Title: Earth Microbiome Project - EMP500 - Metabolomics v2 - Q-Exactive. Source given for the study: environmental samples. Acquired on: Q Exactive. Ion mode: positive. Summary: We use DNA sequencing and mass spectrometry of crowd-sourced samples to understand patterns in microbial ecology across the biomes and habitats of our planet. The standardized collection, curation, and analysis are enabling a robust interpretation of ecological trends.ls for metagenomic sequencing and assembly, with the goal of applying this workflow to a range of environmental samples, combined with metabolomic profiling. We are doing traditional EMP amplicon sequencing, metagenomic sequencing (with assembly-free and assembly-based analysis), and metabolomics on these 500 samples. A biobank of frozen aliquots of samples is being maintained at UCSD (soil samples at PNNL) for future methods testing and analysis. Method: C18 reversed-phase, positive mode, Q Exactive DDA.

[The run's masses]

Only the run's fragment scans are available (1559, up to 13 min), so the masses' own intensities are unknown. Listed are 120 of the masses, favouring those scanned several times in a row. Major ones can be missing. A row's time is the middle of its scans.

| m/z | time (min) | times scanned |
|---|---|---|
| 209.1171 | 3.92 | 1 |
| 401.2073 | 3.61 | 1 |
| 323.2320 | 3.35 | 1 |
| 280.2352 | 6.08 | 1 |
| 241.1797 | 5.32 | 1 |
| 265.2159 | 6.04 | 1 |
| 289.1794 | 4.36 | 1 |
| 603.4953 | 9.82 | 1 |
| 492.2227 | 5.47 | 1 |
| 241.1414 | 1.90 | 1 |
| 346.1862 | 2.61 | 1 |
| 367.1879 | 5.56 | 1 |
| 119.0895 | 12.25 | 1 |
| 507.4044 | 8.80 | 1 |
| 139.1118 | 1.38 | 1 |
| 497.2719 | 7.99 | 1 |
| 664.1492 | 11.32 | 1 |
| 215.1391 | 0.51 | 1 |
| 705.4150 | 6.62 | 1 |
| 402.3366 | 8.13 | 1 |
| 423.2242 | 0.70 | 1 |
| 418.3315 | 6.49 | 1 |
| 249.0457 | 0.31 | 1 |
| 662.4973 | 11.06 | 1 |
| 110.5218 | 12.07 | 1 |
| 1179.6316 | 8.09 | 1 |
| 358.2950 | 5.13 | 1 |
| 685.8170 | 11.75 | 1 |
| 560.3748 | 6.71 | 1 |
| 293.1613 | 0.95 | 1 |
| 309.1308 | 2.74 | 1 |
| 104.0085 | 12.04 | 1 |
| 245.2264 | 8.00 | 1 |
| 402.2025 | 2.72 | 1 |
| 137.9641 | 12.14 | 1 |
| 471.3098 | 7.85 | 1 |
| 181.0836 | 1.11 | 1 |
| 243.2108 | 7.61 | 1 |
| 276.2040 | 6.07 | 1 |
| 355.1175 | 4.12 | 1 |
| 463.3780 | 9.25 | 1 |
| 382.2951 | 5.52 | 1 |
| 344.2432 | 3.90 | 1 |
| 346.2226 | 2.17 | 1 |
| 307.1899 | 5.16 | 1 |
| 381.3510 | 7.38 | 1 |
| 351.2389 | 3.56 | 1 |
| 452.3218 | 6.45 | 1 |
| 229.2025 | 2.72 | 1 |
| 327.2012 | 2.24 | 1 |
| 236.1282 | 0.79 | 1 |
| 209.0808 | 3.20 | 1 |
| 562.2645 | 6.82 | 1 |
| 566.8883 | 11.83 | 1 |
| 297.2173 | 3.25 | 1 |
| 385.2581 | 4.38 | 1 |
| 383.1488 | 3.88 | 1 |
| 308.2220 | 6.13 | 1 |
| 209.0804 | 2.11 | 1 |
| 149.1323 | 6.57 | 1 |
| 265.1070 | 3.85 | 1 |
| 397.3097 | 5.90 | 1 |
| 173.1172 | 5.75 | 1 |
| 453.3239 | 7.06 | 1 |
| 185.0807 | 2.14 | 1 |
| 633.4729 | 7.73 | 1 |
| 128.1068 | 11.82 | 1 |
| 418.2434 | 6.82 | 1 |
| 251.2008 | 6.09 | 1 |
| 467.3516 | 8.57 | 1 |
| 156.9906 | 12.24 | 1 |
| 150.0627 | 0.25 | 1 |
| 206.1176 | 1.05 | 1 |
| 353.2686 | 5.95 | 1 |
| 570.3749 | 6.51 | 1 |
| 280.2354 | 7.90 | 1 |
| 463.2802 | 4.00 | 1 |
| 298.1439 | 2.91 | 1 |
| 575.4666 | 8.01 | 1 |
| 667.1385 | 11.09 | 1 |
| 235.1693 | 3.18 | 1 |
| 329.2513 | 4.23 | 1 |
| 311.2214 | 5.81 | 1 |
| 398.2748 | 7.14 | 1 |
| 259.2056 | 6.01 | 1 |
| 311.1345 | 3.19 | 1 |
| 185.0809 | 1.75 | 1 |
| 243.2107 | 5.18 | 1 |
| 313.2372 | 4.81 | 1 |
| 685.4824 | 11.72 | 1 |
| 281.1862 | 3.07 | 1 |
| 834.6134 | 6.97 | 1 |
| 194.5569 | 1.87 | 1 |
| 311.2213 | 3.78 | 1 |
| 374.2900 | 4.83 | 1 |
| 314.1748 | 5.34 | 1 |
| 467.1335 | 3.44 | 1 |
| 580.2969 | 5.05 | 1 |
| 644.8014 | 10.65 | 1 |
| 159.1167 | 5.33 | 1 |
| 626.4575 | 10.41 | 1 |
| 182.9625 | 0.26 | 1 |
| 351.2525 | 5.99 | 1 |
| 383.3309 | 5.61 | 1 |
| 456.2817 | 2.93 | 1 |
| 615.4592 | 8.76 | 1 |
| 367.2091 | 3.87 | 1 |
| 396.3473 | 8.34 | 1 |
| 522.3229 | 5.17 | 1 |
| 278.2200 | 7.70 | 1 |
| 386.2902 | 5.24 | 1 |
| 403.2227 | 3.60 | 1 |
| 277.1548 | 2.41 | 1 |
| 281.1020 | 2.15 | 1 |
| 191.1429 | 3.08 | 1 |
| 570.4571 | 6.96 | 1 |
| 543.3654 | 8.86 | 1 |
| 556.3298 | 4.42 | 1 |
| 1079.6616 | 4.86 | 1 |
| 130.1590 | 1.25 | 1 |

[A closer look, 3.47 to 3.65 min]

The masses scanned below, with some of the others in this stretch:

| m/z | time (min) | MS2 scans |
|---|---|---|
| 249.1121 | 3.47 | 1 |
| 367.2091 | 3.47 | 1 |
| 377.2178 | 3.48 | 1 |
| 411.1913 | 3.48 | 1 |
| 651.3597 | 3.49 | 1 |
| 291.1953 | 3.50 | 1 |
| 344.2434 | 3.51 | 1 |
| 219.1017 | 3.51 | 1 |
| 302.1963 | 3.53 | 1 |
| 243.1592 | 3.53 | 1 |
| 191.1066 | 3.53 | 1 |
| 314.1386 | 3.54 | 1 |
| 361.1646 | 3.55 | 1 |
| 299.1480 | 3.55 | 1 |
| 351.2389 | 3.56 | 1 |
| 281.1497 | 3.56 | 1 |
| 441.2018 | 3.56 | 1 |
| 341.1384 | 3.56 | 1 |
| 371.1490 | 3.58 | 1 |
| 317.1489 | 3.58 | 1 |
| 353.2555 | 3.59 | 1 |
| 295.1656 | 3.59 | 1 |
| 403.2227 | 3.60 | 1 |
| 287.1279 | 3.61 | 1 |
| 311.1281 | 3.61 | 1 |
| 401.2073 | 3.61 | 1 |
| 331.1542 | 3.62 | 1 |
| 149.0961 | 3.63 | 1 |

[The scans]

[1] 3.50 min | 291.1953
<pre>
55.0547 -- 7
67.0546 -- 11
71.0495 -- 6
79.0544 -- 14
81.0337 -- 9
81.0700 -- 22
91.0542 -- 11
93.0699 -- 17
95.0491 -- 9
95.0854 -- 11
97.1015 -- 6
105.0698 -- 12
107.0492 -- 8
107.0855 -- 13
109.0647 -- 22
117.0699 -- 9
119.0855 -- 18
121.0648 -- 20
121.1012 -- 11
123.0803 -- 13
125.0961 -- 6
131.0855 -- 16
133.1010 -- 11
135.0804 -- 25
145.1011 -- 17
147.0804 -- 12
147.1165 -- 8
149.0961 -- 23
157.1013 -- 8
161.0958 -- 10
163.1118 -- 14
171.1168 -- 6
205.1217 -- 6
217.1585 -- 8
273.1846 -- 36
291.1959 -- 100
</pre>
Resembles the [M+H-H2O]+ spectrum of FA 18:3;O2 (m/z 293.2111); the precursor differs by -H2. 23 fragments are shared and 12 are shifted. That gives C18H27O3+. The link is tentative.
Annotated peaks: 55.0547 C4H7+; 67.0546 C5H7+; 71.0495 C4H7O+; 79.0544 C6H7+; 81.0337 C5H5O+; 81.0700 C6H9+; 91.0542 C7H7+; 93.0699 C7H9+; 95.0491 C6H7O+; 95.0854 C7H11+; 97.1015 C7H13+; 105.0698 C8H9+; 107.0492 C7H7O+; 107.0855 C8H11+; 109.0647 C7H9O+; 117.0699 C9H9+; 119.0855 C9H11+; 121.0648 C8H9O+; 121.1012 C9H13+; 123.0803 C8H11O+; 125.0961 C8H13O+; 131.0855 C10H11+; 133.1010 C10H13+; 135.0804 C9H11O+; 145.1011 C11H13+; 147.0804 C10H11O+; 147.1165 C11H15+; 149.0961 C10H13O+; 157.1013 C12H13+; 161.0958 C11H13O+; 163.1118 C11H15O+; 273.1846 C18H25O2+ (loss of H2O); 291.1959 C18H27O3+ (precursor)

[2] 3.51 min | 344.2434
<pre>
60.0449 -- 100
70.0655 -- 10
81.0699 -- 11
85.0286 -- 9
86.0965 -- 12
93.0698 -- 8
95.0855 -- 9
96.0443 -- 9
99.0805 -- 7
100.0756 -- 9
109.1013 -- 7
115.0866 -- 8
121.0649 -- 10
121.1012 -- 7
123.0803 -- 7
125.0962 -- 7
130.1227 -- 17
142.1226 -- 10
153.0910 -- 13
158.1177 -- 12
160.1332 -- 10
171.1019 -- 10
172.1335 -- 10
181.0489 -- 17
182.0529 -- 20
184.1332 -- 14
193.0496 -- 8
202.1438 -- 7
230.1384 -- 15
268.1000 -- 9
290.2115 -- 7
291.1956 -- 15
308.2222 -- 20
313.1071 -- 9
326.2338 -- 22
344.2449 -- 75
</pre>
Best ion formula, uncertain: C18H34NO5+. Confidence 0.53.
Annotated peaks: 60.0449 C2H6NO+; 70.0655 C4H8N+; 81.0699 C6H9+; 85.0286 C4H5O2+; 86.0965 C5H12N+; 93.0698 C7H9+; 95.0855 C7H11+; 96.0443 C5H6NO+; 99.0805 C6H11O+; 100.0756 C5H10NO+; 109.1013 C8H13+; 121.0649 C8H9O+; 121.1012 C9H13+; 123.0803 C8H11O+; 125.0962 C8H13O+; 130.1227 C7H16NO+; 142.1226 C8H16NO+; 153.0910 C9H13O2+; 158.1177 C8H16NO2+; 160.1332 C8H18NO2+; 171.1019 C9H15O3+; 172.1335 C9H18NO2+; 181.0489 C9H9O4+; 184.1332 C10H18NO2+; 202.1438 C10H20NO3+; 230.1384 C11H20NO4+; 290.2115 C18H28NO2+ (loss of 3 H2O); 291.1956 C18H27O3+ (loss of 2 H2O + NH3); 308.2222 C18H30NO3+ (loss of 2 H2O); 344.2449 C18H34NO5+ (precursor)

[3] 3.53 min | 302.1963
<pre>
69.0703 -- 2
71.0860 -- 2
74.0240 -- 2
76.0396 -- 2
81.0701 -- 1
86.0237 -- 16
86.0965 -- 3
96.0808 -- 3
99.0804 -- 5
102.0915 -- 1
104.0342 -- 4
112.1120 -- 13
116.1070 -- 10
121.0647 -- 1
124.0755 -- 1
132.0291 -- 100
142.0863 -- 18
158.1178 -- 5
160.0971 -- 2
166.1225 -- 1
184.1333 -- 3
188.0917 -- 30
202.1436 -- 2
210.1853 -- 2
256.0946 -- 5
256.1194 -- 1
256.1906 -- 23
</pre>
Likely formula C15H27NO5 ([M+H]+, ion C15H28NO5+). Confidence 0.97. Likely class: Carboxylic acids and derivatives.
Annotated peaks: 86.0237 C3H4NO2+; 99.0804 C6H11O+; 112.1120 C7H14N+; 116.1070 C6H14NO+; 132.0291 C4H6NO4+; 142.0863 C7H12NO2+; 158.1178 C8H16NO2+; 188.0917 C8H14NO4+; 256.1906 C14H26NO3+ (loss of CH2O2)

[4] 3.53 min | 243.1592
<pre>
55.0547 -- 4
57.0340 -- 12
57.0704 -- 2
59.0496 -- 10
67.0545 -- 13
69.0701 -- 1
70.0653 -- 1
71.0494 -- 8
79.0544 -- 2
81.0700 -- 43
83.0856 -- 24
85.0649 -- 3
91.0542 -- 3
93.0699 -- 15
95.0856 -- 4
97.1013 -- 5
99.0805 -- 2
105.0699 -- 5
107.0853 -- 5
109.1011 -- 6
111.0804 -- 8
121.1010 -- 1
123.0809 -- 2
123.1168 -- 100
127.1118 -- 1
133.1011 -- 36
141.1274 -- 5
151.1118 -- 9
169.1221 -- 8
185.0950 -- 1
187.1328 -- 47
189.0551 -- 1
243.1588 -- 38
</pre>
Likely formula C13H22O4 ([M+H]+, ion C13H23O4+). Confidence 0.96.
Annotated peaks: 55.0547 C4H7+; 57.0340 C3H5O+; 59.0496 C3H7O+; 67.0545 C5H7+; 71.0494 C4H7O+; 81.0700 C6H9+; 83.0856 C6H11+; 93.0699 C7H9+; 95.0856 C7H11+; 97.1013 C7H13+; 105.0699 C8H9+; 107.0853 C8H11+; 109.1011 C8H13+; 111.0804 C7H11O+; 123.1168 C9H15+; 133.1011 C10H13+; 141.1274 C9H17O+; 151.1118 C10H15O+ (loss of C3H8O3); 169.1221 C10H17O2+ (loss of C3H6O2); 187.1328 C10H19O3+ (loss of C3H4O); 243.1588 C13H23O4+ (precursor)

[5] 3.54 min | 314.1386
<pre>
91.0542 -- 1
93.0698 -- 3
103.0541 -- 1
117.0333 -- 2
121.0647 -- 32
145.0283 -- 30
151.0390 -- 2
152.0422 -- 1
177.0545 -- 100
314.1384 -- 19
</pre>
Putatively feruloyltyramine (C18H19NO4, [M+H]+): COc1cc(C=CC(=O)NCCc2ccc(O)cc2)ccc1O Isomers are not excluded.
Annotated peaks: 91.0542 C7H7+ benzyl/tropylium; 93.0698 C7H9+; 103.0541 C8H7+; 117.0333 C8H5O+; 121.0647 C8H9O+ from *CCc1ccc(O)cc1; 145.0283 C9H5O2+; 177.0545 C10H9O3+ feruloyl acylium; 314.1384 C18H20NO4+ (precursor)

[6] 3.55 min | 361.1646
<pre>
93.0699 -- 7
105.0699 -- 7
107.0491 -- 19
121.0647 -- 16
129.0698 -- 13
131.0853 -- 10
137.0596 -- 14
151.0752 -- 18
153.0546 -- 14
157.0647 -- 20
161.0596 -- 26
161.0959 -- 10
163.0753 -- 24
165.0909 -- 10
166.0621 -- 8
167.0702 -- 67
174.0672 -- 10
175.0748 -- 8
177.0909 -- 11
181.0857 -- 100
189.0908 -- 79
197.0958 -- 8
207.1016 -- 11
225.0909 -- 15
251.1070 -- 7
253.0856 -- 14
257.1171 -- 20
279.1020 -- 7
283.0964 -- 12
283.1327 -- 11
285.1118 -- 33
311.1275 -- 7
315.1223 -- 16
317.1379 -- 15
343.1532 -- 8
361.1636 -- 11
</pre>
The ion is C20H25O6+. Confidence 1.00.
Annotated peaks: 93.0699 C7H9+; 105.0699 C8H9+; 107.0491 C7H7O+; 121.0647 C8H9O+; 129.0698 C10H9+; 131.0853 C10H11+; 137.0596 C8H9O2+; 151.0752 C9H11O2+; 153.0546 C8H9O3+; 157.0647 C11H9O+; 161.0596 C10H9O2+; 161.0959 C11H13O+; 163.0753 C10H11O2+; 165.0909 C10H13O2+; 167.0702 C9H11O3+; 175.0748 C11H11O2+; 177.0909 C11H13O2+; 181.0857 C10H13O3+; 189.0908 C12H13O2+; 197.0958 C14H13O+; 207.1016 C12H15O3+; 225.0909 C15H13O2+; 251.1070 C17H15O2+; 257.1171 C16H17O3+; 279.1020 C18H15O3+; 283.0964 C17H15O4+; 283.1327 C18H19O3+ (loss of C2H6O3); 285.1118 C17H17O4+ (loss of C3H8O2); 311.1275 C19H19O4+; 315.1223 C18H19O5+ (loss of C2H6O); 317.1379 C18H21O5+ (loss of C2H4O); 343.1532 C20H23O5+ (loss of H2O); 361.1636 C20H25O6+ (precursor)

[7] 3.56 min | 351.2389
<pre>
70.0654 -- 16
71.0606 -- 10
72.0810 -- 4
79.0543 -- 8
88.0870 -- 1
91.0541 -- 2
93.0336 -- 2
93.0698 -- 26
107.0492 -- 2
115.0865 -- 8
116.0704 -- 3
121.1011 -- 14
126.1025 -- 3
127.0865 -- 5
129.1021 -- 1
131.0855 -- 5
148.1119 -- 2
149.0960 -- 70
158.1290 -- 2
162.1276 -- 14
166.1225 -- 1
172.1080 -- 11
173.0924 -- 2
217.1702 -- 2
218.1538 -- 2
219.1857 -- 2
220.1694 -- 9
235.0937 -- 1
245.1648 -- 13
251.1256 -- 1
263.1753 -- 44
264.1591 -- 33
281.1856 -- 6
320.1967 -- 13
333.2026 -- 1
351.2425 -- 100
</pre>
Precursor loses CH5N to 320.1967. Tentative formulas, best first: C18H31N4O3+, score 0.74. The first would be C18H30N4O3 as [M+H]+. Under C18H31N4O3+: peaks explained: 320.1967 C17H26N3O3+, 281.1856 C15H25N2O3+, 264.1591 C15H22NO3+, 263.1753 C15H23N2O2+, 245.1648 C15H21N2O+, 220.1694 C14H22NO+, 172.1080 C7H14N3O2+, 162.1276 C11H16N+, 149.0960 C10H13O+, 131.0855 C10H11+, 127.0865 C6H11N2O+, 121.1011 C9H13+, 115.0865 C5H11N2O+, 93.0698 C7H9+, 79.0543 C6H7+, 72.0810 C4H10N+, 71.0606 C3H7N2+, 70.0654 C4H8N+. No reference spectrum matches.

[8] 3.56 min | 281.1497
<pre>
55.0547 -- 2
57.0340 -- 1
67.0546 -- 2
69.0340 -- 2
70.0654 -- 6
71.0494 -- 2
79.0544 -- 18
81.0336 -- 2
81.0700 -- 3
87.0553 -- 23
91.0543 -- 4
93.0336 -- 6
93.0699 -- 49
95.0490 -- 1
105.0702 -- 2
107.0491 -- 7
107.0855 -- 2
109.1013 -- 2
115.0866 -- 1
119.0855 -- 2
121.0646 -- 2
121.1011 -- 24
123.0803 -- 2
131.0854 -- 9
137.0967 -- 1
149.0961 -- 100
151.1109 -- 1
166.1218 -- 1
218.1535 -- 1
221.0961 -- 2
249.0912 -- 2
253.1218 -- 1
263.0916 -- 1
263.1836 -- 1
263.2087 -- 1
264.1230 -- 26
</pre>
Likely formula C14H20N2O4 ([M+H]+, ion C14H21N2O4+). Confidence 0.83.
Annotated peaks: 70.0654 C4H8N+; 79.0544 C6H7+; 87.0553 C3H7N2O+; 93.0336 C6H5O+; 93.0699 C7H9+; 107.0491 C7H7O+; 121.1011 C9H13+; 131.0854 C10H11+; 149.0961 C10H13O+; 264.1230 C14H18NO4+ (loss of NH3)

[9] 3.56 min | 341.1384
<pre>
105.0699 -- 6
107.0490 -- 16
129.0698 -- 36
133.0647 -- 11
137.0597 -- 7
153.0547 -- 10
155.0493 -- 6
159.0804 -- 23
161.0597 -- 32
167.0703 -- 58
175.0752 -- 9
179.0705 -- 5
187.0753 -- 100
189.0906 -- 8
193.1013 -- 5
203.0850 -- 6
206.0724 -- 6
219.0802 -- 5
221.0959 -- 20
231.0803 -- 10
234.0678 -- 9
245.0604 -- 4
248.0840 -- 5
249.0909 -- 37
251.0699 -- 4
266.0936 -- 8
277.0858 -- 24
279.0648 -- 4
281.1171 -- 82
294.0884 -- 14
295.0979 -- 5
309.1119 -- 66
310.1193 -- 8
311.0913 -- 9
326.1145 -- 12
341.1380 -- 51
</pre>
The ion is C20H21O5+. Confidence 1.00.
Annotated peaks: 105.0699 C8H9+; 107.0490 C7H7O+; 129.0698 C10H9+; 133.0647 C9H9O+; 137.0597 C8H9O2+; 153.0547 C8H9O3+; 155.0493 C11H7O+; 159.0804 C11H11O+; 161.0597 C10H9O2+; 167.0703 C9H11O3+; 175.0752 C11H11O2+; 179.0705 C10H11O3+; 187.0753 C12H11O2+; 189.0906 C12H13O2+; 193.1013 C15H13+; 203.0850 C16H11+; 219.0802 C16H11O+; 221.0959 C16H13O+; 231.0803 C17H11O+; 245.0604 C17H9O2+; 249.0909 C17H13O2+ (loss of C3H8O3); 251.0699 C16H11O3+ (loss of C4H10O2); 277.0858 C18H13O3+; 279.0648 C17H11O4+; 281.1171 C18H17O3+ (loss of C2H4O2); 294.0884 C18H14O4+•; 309.1119 C19H17O4+ (loss of CH4O); 311.0913 C18H15O5+ (loss of C2H6); 326.1145 C19H18O5+•; 341.1380 C20H21O5+ (precursor)

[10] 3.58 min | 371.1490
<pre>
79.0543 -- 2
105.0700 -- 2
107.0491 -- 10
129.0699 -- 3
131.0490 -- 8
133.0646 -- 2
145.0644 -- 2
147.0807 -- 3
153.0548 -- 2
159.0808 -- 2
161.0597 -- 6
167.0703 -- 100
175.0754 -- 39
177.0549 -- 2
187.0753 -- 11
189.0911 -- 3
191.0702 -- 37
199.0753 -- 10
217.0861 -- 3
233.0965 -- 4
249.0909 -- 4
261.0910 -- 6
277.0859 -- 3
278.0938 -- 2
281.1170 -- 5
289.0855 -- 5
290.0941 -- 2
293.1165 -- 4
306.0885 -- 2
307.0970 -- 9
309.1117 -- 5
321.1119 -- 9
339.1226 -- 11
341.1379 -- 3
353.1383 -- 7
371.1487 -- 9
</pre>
Best ion formula, uncertain: C21H23O6+. Confidence 0.81.
Annotated peaks: 107.0491 C7H7O+; 131.0490 C9H7O+; 161.0597 C10H9O2+; 167.0703 C9H11O3+; 175.0754 C11H11O2+; 187.0753 C12H11O2+; 191.0702 C11H11O3+; 199.0753 C13H11O2+; 233.0965 C17H13O+; 261.0910 C18H13O2+; 281.1170 C18H17O3+ (loss of C3H6O3); 289.0855 C19H13O3+; 293.1165 C19H17O3+ (loss of C2H6O3); 307.0970 C19H15O4+; 309.1117 C19H17O4+ (loss of C2H6O2); 321.1119 C20H17O4+; 339.1226 C20H19O5+ (loss of CH4O); 353.1383 C21H21O5+ (loss of H2O); 371.1487 C21H23O6+ (precursor)

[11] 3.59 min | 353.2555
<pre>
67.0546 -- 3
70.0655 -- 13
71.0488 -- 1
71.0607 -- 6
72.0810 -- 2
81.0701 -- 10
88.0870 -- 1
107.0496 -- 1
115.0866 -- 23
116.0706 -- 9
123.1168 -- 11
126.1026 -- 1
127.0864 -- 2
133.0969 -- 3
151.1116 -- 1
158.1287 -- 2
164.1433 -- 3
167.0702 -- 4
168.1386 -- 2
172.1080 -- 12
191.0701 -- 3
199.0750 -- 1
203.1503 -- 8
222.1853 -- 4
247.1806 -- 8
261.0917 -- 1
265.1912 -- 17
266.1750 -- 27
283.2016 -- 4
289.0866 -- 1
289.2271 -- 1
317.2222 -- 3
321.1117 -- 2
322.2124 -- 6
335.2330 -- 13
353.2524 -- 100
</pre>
Precursor loses CH5N to 322.2124. Small ions: 172.1080 C7H14N3O2+, 168.1386 C10H18NO+, 164.1433 C11H18N+, 158.1287 C7H16N3O+, 133.0969 C5H13N2O2+, 127.0864 C6H11N2O+, 126.1026 C6H12N3+, 123.1168 C9H15+, 116.0706 C5H10NO2+, 115.0866 C5H11N2O+, 81.0701 C6H9+, 72.0810 C4H10N+, 71.0607 C3H7N2+, 71.0488 C4H7O+, 70.0655 C4H8N+, 67.0546 C5H7+. Possible markers: 70.0655 (proline immonium). Formula: undetermined. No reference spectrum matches.

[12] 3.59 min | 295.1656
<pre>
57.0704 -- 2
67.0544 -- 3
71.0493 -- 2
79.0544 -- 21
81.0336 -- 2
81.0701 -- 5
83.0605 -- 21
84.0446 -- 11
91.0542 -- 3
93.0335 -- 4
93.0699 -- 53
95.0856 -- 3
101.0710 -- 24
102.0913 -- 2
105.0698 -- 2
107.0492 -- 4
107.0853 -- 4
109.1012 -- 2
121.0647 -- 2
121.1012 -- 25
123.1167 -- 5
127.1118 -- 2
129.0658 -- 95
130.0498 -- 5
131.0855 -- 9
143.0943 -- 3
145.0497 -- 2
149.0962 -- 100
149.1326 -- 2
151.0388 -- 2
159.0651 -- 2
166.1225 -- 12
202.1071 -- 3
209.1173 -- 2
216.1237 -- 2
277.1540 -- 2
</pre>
Likely formula C15H22N2O4 ([M+H]+, ion C15H23N2O4+). Confidence 0.72.
Annotated peaks: 79.0544 C6H7+; 81.0701 C6H9+; 83.0605 C4H7N2+; 84.0446 C4H6NO+; 93.0335 C6H5O+; 93.0699 C7H9+; 101.0710 C4H9N2O+; 107.0492 C7H7O+; 121.1012 C9H13+; 123.1167 C9H15+; 129.0658 C5H9N2O2+; 130.0498 C5H8NO3+; 131.0855 C10H11+; 149.0962 C10H13O+; 166.1225 C10H16NO+

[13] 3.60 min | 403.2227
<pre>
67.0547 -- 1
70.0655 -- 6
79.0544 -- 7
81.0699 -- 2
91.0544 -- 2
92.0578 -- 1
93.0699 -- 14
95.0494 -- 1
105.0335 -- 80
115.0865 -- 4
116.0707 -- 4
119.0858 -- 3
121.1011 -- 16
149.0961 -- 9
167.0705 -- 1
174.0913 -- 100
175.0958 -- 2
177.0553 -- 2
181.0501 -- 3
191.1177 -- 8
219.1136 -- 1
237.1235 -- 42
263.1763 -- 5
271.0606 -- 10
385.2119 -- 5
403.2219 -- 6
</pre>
Likely formula C22H30N2O5 ([M+H]+, ion C22H31N2O5+). Confidence 0.82.
Annotated peaks: 70.0655 C4H8N+; 79.0544 C6H7+; 93.0699 C7H9+; 105.0335 C7H5O+; 115.0865 C5H11N2O+; 121.1011 C9H13+; 149.0961 C10H13O+; 174.0913 C11H12NO+; 191.1177 C11H15N2O+; 237.1235 C12H17N2O3+; 263.1763 C15H23N2O2+; 385.2119 C22H29N2O4+ (loss of H2O); 403.2219 C22H31N2O5+ (precursor)

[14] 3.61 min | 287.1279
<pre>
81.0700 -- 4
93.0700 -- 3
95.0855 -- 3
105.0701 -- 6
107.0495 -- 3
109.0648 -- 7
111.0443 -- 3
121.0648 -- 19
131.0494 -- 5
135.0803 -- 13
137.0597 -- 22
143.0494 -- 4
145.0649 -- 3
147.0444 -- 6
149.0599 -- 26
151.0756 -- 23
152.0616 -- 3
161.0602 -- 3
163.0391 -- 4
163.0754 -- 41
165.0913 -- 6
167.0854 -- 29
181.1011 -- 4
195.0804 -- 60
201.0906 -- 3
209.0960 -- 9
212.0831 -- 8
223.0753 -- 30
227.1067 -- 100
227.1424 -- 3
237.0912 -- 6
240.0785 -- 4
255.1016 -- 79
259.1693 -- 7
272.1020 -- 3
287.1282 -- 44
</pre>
The ion is C17H19O4+. Confidence 1.00.
Annotated peaks: 105.0701 C8H9+; 109.0648 C7H9O+; 121.0648 C8H9O+; 131.0494 C9H7O+; 135.0803 C9H11O+; 137.0597 C8H9O2+; 143.0494 C10H7O+; 147.0444 C9H7O2+; 149.0599 C9H9O2+; 151.0756 C9H11O2+; 163.0391 C9H7O3+; 163.0754 C10H11O2+; 165.0913 C10H13O2+; 167.0854 C13H11+; 181.1011 C14H13+; 195.0804 C14H11O+ (loss of C3H8O3); 209.0960 C15H13O+ (loss of C2H6O3); 223.0753 C15H11O2+; 227.1067 C15H15O2+ (loss of C2H4O2); 237.0912 C16H13O2+; 255.1016 C16H15O3+ (loss of CH4O); 287.1282 C17H19O4+ (precursor)

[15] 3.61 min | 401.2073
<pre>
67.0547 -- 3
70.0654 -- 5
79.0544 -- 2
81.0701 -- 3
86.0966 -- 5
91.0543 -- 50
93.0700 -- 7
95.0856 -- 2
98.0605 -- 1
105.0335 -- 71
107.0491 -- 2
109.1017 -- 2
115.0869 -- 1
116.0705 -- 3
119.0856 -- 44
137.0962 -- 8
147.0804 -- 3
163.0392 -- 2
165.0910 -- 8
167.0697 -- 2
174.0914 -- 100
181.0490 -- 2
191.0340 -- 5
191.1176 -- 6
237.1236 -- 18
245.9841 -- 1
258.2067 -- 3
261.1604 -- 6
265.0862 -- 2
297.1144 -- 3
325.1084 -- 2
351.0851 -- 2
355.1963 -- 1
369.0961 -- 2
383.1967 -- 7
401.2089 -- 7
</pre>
Likely formula C22H28N2O5 ([M+H]+, ion C22H29N2O5+). Confidence 0.71.
Annotated peaks: 70.0654 C4H8N+; 86.0966 C5H12N+; 91.0543 C7H7+; 93.0700 C7H9+; 105.0335 C7H5O+; 119.0856 C9H11+; 137.0962 C9H13O+; 165.0910 C10H13O2+; 174.0914 C11H12NO+; 191.0340 C10H7O4+; 191.1176 C11H15N2O+; 237.1236 C12H17N2O3+; 261.1604 C15H21N2O2+; 383.1967 C22H27N2O4+ (loss of H2O); 401.2089 C22H29N2O5+ (precursor)

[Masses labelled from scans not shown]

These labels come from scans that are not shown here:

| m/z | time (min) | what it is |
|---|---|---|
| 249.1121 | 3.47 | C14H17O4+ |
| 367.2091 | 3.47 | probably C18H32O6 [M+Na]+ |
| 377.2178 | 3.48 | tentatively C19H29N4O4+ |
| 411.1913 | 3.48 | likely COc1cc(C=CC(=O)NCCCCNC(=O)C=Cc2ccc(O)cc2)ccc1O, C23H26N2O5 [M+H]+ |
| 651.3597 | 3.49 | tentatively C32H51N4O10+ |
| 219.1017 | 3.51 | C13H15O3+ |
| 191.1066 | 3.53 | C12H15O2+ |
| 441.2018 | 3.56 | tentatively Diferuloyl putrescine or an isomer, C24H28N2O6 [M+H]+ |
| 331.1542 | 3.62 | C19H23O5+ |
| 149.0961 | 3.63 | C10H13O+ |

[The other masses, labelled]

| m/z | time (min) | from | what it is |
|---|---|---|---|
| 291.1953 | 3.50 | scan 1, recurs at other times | C18H27O3+ (perhaps background, or a peak's tail) |
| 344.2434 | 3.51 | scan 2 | tentatively C18H34NO5+ |
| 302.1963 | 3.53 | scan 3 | probably C15H27NO5 [M+H]+ |
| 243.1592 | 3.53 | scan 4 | probably C13H22O4 [M+H]+ |
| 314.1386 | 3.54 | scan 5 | putatively feruloyltyramine, C18H19NO4 [M+H]+ |
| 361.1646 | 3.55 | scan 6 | C20H25O6+ |
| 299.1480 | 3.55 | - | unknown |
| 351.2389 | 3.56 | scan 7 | unknown |
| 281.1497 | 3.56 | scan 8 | probably C14H20N2O4 [M+H]+ |
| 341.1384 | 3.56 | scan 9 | C20H21O5+ |
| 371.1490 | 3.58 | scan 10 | tentatively C21H23O6+ |
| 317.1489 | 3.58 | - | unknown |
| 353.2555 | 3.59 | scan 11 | unknown |
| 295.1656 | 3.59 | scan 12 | probably C15H22N2O4 [M+H]+ |
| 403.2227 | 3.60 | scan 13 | probably C22H30N2O5 [M+H]+ |
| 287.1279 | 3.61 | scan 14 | C17H19O4+ |
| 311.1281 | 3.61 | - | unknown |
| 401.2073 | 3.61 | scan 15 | probably C22H28N2O5 [M+H]+ |